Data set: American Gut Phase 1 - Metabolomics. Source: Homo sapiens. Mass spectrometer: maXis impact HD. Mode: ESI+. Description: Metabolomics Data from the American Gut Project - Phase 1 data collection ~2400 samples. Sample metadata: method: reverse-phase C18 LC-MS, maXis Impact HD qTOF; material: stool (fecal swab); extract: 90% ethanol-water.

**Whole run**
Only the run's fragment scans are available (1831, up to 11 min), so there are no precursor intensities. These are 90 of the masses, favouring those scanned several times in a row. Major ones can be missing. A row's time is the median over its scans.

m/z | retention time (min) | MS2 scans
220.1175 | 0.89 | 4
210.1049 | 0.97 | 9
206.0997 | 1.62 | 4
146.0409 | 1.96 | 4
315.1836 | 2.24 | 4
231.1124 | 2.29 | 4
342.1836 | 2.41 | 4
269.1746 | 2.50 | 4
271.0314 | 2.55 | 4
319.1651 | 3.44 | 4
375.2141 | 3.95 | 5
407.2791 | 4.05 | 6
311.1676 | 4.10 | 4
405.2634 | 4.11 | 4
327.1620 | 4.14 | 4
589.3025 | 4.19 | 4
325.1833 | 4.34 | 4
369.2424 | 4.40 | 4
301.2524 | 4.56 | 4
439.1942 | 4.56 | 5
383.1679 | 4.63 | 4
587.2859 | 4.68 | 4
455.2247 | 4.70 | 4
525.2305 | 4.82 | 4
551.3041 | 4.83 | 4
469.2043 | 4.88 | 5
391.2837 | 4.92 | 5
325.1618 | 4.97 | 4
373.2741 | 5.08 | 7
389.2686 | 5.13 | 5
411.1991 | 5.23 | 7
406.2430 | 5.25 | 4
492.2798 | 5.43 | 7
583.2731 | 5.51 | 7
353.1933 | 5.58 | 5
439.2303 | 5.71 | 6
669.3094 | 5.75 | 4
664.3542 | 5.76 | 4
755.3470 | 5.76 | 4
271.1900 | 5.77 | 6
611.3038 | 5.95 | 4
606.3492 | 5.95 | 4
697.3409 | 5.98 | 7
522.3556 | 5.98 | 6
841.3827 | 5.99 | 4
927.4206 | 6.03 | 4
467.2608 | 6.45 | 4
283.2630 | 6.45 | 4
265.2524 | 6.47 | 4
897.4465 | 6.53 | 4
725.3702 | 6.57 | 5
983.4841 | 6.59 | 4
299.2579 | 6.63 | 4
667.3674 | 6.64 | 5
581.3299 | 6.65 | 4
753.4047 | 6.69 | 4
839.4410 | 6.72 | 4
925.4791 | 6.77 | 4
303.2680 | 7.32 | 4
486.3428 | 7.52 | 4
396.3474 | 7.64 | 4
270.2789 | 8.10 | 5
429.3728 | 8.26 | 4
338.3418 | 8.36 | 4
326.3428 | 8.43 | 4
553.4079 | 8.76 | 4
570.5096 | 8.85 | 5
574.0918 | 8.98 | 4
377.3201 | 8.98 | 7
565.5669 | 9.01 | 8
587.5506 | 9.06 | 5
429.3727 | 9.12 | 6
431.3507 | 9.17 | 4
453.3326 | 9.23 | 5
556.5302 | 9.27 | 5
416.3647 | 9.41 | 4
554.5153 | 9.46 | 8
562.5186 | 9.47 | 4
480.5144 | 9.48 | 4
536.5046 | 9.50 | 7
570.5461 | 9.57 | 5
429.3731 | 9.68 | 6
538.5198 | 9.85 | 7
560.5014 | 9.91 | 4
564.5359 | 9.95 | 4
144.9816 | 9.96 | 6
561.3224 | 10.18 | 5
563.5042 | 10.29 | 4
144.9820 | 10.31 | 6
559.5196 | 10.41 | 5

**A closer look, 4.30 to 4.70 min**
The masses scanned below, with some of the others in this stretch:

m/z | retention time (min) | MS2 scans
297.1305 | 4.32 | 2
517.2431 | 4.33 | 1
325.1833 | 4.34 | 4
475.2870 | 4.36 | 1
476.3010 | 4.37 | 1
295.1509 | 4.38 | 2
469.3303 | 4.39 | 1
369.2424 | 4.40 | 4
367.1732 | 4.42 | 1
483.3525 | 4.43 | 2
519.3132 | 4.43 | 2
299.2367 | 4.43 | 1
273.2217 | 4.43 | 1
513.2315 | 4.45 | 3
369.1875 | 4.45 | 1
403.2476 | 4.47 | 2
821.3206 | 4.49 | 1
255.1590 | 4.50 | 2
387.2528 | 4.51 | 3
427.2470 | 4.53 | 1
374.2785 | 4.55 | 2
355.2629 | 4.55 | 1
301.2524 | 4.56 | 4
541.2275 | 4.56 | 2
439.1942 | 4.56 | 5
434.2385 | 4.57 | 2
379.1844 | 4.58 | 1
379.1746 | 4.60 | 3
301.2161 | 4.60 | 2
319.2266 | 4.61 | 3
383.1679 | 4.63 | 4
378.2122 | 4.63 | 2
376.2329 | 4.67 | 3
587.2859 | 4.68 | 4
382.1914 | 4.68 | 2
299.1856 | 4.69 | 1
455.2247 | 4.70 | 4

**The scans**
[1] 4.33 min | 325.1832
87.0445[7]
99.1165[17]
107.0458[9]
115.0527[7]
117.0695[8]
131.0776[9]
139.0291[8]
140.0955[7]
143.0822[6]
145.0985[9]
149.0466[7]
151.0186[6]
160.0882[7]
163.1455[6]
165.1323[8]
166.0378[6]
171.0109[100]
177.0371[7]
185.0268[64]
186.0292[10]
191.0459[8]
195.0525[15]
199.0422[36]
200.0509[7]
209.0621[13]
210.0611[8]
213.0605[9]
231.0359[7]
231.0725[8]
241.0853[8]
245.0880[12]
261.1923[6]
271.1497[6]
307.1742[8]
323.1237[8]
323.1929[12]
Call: Ion formula C18H29O3S+; adduct and structure open. (p = 0.92). Class: Benzene and substituted derivatives.
Fragment ions:
  m/z 271.1497 C18H23S+
  m/z 209.0621 C11H13O2S+
  m/z 199.0422 C9H11O3S+
  m/z 185.0268 C8H9O3S+
  m/z 177.0371 C10H9OS+
  m/z 171.0109 C7H7O3S+
  m/z 117.0695 C9H9+
  m/z 99.1165 C7H15+
  m/z 87.0445 C4H7O2+

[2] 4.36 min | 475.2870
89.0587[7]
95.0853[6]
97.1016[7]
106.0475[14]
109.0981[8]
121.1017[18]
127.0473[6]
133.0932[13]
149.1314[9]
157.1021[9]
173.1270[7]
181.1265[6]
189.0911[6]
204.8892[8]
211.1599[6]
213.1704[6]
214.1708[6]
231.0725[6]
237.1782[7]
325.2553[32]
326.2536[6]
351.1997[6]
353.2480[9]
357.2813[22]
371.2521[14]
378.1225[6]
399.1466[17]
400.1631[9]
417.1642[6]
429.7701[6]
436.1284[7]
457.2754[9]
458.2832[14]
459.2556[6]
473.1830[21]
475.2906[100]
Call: Neutral losses: H2O to 457.2754. Fragments with one fitting formula: 149.1314 C11H17+, 97.1016 C7H13+, 95.0853 C7H11+, 89.0587 C4H9O2+.

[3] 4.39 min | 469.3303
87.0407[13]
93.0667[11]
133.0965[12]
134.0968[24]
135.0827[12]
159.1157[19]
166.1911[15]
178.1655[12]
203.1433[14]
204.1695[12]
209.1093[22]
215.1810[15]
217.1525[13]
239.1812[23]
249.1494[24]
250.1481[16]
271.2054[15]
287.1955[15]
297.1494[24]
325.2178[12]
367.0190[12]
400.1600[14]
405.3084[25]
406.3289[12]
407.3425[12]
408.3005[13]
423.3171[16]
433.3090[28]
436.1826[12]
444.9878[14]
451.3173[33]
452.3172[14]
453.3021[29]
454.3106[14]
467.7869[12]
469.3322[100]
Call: Likely formula C30H44O4 ([M+H]+, ion C30H45O4+).

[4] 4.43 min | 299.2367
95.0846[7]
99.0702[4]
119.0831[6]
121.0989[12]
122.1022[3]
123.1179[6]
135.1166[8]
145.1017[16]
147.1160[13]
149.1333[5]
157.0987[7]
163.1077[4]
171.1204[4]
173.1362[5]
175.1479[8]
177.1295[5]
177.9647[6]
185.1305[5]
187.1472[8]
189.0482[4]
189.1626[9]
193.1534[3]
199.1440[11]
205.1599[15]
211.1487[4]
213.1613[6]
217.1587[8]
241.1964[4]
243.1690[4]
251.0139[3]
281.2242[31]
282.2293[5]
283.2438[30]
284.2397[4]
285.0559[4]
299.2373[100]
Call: Ion formula C21H31O+; adduct and structure open.

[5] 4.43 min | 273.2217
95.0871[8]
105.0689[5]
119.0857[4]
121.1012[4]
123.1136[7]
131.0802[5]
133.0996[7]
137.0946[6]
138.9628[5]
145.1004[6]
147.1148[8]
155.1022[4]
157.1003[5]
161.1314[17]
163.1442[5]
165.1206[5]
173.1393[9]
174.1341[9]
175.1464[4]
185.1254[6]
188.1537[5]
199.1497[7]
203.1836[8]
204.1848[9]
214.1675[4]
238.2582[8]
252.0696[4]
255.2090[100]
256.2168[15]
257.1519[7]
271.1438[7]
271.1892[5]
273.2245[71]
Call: Ranked ion formulas (unconfirmed): C19H29O+, score 0.91. If C19H29O+: fragments: 255.2090 C19H27+, 161.1314 C12H17+, 157.1003 C12H13+, 145.1004 C11H13+, 121.1012 C9H13+, 105.0689 C8H9+.

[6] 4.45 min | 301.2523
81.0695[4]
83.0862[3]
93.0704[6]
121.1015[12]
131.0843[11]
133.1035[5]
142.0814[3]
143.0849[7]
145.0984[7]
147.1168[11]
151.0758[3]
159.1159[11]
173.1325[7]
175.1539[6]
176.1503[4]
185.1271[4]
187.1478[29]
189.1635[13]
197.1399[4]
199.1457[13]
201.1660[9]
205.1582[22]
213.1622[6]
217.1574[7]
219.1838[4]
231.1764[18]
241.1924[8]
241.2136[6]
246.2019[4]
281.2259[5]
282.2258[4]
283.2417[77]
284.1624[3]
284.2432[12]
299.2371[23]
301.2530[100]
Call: Ion formula C21H33O+; adduct and structure open. (p = 1.00).
Fragment ions:
  m/z 301.2530 C21H33O+ (precursor)
  m/z 283.2417 C21H31+
  m/z 217.1574 C15H21O+
  m/z 213.1622 C16H21+
  m/z 205.1582 C14H21O+
  m/z 189.1635 C14H21+
  m/z 187.1478 C14H19+
  m/z 173.1325 C13H17+
  m/z 159.1159 C12H15+
  m/z 147.1168 C11H15+
  m/z 143.0849 C11H11+
  m/z 131.0843 C10H11+
  m/z 121.1015 C9H13+
  m/z 93.0704 C7H9+
  m/z 81.0695 C6H9+
Structure candidates, most likely first:
  Allylestrenol, C=CCC1(O)CCC2C3CCC4=CCCCC4C3CCC21C as [M+H]+ 25%
  C=CC1(C)CC=C2C(CCC3C(C)(C(C)=O)CCCC23C)C1 as [M+H]+ 16%
  3alpha-hydroxy-5alpha-pregnan-20-one, CC(=O)C1CCC2C3CCC4CC(O)CCC4(C)C3CCC12C as [M+H-H2O]+ 10%
  CCC1CC2C3CCC(=O)C3(C)CCC2C2(C)CCCC=C12 as [M+H]+ 9%
  something else 40%

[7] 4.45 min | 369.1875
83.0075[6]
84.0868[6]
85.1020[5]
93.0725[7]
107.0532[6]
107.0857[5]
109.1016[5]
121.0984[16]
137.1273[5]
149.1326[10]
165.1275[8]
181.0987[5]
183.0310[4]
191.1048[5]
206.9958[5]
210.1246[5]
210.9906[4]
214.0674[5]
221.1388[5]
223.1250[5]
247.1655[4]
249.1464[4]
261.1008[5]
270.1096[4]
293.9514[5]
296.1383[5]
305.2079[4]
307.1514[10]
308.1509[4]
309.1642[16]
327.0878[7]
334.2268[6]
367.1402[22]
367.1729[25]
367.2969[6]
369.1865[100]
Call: Fragments with one fitting formula: 165.1275 C11H17O+, 149.1326 C11H17+, 109.1016 C8H13+, 107.0857 C8H11+.

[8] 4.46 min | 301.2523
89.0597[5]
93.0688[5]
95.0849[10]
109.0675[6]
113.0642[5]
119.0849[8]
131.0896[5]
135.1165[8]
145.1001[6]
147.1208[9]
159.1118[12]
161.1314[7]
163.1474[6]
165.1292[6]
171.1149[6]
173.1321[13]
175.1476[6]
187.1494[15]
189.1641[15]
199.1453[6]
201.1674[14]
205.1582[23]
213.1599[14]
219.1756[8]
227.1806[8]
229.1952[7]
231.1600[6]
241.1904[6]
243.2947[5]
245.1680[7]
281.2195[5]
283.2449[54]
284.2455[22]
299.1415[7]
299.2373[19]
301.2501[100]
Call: Ion formula C21H33O+; adduct and structure open.

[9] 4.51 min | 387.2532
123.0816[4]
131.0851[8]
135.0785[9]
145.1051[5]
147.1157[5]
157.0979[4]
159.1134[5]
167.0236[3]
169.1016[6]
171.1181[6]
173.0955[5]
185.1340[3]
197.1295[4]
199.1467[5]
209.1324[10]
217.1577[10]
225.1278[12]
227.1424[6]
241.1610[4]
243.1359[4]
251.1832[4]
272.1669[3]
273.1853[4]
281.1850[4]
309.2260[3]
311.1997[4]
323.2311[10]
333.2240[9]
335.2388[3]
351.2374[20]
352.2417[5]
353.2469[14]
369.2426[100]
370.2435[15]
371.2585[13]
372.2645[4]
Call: Ion formula C24H35O4+; adduct and structure open. (p = 0.99). Class: Steroids and steroid derivatives.
Fragment ions:
  m/z 369.2426 C24H33O3+
  m/z 227.1424 C16H19O+
  m/z 217.1577 C15H21O+
  m/z 209.1324 C16H17+
  m/z 199.1467 C15H19+
  m/z 173.0955 C12H13O+
  m/z 147.1157 C11H15+
  m/z 131.0851 C10H11+
Structure candidates for C24H34O4 [M+H]+, most likely first:
  3,12-Dioxo-5beta-chol-14-en-24-oic Acid, CC(CCC(=O)O)C1CC=C2C3CCC4CC(=O)CCC4(C)C3CC(=O)C21C 12%
  something else 88%

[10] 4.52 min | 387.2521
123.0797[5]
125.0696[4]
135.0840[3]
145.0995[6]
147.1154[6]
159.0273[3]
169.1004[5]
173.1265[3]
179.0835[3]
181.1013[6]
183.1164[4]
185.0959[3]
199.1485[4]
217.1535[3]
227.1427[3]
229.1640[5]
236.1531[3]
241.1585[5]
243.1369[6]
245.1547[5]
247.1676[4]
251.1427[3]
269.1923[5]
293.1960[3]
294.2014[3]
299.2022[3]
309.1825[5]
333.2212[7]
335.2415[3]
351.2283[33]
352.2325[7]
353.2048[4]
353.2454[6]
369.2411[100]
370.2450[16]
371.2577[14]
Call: Ion formula C24H35O4+; adduct and structure open. (p = 0.99). Class: Steroids and steroid derivatives.
Fragment ions:
  m/z 369.2411 C24H33O3+
  m/z 333.2212 C24H29O+
  m/z 309.1825 C21H25O2+
  m/z 247.1676 C16H23O2+
  m/z 243.1369 C16H19O2+
  m/z 241.1585 C17H21O+
  m/z 181.1013 C14H13+
  m/z 169.1004 C13H13+
  m/z 147.1154 C11H15+
  m/z 123.0797 C8H11O+
Structure candidates for C24H34O4 [M+H]+, most likely first:
  3,12-Dioxo-5beta-chol-14-en-24-oic Acid, CC(CCC(=O)O)C1CC=C2C3CCC4CC(=O)CCC4(C)C3CC(=O)C21C 12%
  something else 88%

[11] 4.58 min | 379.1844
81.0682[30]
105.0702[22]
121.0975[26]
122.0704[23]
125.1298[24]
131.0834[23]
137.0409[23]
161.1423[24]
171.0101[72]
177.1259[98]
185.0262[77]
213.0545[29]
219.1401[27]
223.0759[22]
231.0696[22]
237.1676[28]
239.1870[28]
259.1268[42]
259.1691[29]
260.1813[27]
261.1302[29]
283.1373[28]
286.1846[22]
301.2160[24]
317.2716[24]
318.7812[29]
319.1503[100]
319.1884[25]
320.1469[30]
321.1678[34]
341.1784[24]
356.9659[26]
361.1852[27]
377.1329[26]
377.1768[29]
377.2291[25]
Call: Fragments with one fitting formula: 122.0704 C6H8N3+, 105.0702 C8H9+.

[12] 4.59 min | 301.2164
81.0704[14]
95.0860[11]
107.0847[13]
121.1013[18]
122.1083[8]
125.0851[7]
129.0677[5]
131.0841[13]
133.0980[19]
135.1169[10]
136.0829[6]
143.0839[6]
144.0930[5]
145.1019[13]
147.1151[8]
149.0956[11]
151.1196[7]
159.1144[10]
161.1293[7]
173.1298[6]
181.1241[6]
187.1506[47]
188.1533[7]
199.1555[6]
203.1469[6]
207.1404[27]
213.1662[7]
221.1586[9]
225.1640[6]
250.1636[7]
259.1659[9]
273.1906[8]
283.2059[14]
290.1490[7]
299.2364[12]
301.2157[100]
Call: Ion formula C20H29O2+; adduct and structure open.

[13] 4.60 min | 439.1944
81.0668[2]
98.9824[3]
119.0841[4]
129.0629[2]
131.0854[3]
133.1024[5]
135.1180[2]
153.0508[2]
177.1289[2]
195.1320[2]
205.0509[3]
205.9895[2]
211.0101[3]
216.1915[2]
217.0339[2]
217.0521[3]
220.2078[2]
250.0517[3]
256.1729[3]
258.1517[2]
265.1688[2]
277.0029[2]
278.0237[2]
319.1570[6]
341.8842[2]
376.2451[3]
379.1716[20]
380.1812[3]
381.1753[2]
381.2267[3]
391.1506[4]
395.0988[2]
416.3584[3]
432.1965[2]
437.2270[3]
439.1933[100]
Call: Best ion formula, uncertain: C20H32NaO9+. This scan alone may not settle the call.

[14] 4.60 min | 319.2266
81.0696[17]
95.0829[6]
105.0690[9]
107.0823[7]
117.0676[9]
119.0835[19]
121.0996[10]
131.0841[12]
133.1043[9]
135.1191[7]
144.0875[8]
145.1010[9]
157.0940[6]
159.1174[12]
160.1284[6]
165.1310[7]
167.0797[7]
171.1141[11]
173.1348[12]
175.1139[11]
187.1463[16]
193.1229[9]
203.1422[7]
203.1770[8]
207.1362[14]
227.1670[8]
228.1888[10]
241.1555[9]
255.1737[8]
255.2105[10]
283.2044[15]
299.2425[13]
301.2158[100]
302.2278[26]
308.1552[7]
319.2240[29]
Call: Ion formula C20H31O3+; adduct and structure open.

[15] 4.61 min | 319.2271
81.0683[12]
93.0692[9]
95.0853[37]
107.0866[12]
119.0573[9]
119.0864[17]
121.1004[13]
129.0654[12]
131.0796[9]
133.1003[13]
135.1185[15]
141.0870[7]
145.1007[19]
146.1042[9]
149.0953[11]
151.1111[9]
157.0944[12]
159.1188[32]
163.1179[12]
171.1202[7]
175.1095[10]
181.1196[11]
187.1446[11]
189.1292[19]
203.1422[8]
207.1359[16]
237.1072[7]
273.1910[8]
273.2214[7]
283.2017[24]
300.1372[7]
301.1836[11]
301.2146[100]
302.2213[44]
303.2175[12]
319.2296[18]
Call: Ion formula C20H31O3+; adduct and structure open.

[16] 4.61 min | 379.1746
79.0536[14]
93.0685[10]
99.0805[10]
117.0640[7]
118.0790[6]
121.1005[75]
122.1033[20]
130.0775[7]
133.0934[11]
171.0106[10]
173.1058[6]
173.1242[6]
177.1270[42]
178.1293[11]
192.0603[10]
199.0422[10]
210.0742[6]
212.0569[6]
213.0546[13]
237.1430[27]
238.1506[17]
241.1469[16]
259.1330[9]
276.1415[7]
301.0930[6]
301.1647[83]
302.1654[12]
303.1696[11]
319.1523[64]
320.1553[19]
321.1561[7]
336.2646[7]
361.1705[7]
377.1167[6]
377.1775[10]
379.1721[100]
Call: Best ion formula, uncertain: C18H28NaO7+. This scan alone may not settle the call. (p = 0.82).
Fragment ions:
  m/z 379.1721 C18H28NaO7+ (precursor)
  m/z 319.1523 C18H23O5+
  m/z 301.1647 C15H25O6+
  m/z 259.1330 C16H19O3+
  m/z 177.1270 C12H17O+
  m/z 121.1005 C9H13+
  m/z 99.0805 C6H11O+
  m/z 79.0536 C6H7+

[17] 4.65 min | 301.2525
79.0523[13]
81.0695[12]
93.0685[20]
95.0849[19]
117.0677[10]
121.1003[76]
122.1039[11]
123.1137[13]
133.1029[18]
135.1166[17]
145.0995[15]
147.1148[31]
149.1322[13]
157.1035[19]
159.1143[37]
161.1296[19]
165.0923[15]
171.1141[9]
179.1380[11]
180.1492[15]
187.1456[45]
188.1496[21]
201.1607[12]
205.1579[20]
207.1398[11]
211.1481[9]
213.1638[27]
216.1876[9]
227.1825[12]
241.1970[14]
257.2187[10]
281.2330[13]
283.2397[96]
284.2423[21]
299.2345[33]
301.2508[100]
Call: Ion formula C21H33O+; adduct and structure open.

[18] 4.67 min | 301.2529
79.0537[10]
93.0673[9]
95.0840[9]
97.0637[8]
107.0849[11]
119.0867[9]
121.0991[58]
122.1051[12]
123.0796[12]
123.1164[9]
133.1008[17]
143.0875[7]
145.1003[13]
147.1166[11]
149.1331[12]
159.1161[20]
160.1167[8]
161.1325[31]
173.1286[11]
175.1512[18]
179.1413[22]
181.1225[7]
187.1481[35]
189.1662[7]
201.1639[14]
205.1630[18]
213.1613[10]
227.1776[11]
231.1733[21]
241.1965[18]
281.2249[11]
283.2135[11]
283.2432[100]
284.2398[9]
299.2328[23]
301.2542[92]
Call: Fragments with one fitting formula: 161.1325 C12H17+, 159.1161 C12H15+, 147.1166 C11H15+, 145.1003 C11H13+, 133.1008 C10H13+, 123.1164 C9H15+, 107.0849 C8H11+, 79.0537 C6H7+.

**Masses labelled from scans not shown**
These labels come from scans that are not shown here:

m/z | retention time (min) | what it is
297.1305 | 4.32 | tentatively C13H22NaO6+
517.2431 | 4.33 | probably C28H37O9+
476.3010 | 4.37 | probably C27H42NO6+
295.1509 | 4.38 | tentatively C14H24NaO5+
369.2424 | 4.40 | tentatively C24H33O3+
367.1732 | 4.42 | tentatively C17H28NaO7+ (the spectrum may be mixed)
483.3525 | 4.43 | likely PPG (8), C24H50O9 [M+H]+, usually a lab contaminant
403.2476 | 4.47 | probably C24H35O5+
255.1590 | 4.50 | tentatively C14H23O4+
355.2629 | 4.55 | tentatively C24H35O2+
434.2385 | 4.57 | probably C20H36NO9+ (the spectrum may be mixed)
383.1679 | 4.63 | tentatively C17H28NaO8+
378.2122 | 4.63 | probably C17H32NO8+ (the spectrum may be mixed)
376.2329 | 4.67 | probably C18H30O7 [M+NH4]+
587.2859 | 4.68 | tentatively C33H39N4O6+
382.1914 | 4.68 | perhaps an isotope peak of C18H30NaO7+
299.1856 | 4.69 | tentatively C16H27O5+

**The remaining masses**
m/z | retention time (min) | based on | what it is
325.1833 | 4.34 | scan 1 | C18H29O3S+
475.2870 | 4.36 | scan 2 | not assigned
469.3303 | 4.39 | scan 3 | probably C30H44O4 [M+H]+
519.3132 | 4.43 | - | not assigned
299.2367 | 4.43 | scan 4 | probably C21H31O+
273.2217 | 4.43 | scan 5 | not assigned
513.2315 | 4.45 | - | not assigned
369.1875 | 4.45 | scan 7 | not assigned
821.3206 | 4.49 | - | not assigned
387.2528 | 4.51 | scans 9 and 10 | C24H35O4+
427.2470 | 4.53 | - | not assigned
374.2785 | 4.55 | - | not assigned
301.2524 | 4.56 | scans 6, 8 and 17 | C21H33O+
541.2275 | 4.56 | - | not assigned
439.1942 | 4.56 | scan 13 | tentatively C20H32NaO9+
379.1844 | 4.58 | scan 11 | not assigned
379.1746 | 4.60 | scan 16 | tentatively C18H28NaO7+
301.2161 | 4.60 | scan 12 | probably C20H29O2+
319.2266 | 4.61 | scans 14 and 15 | probably C20H31O3+
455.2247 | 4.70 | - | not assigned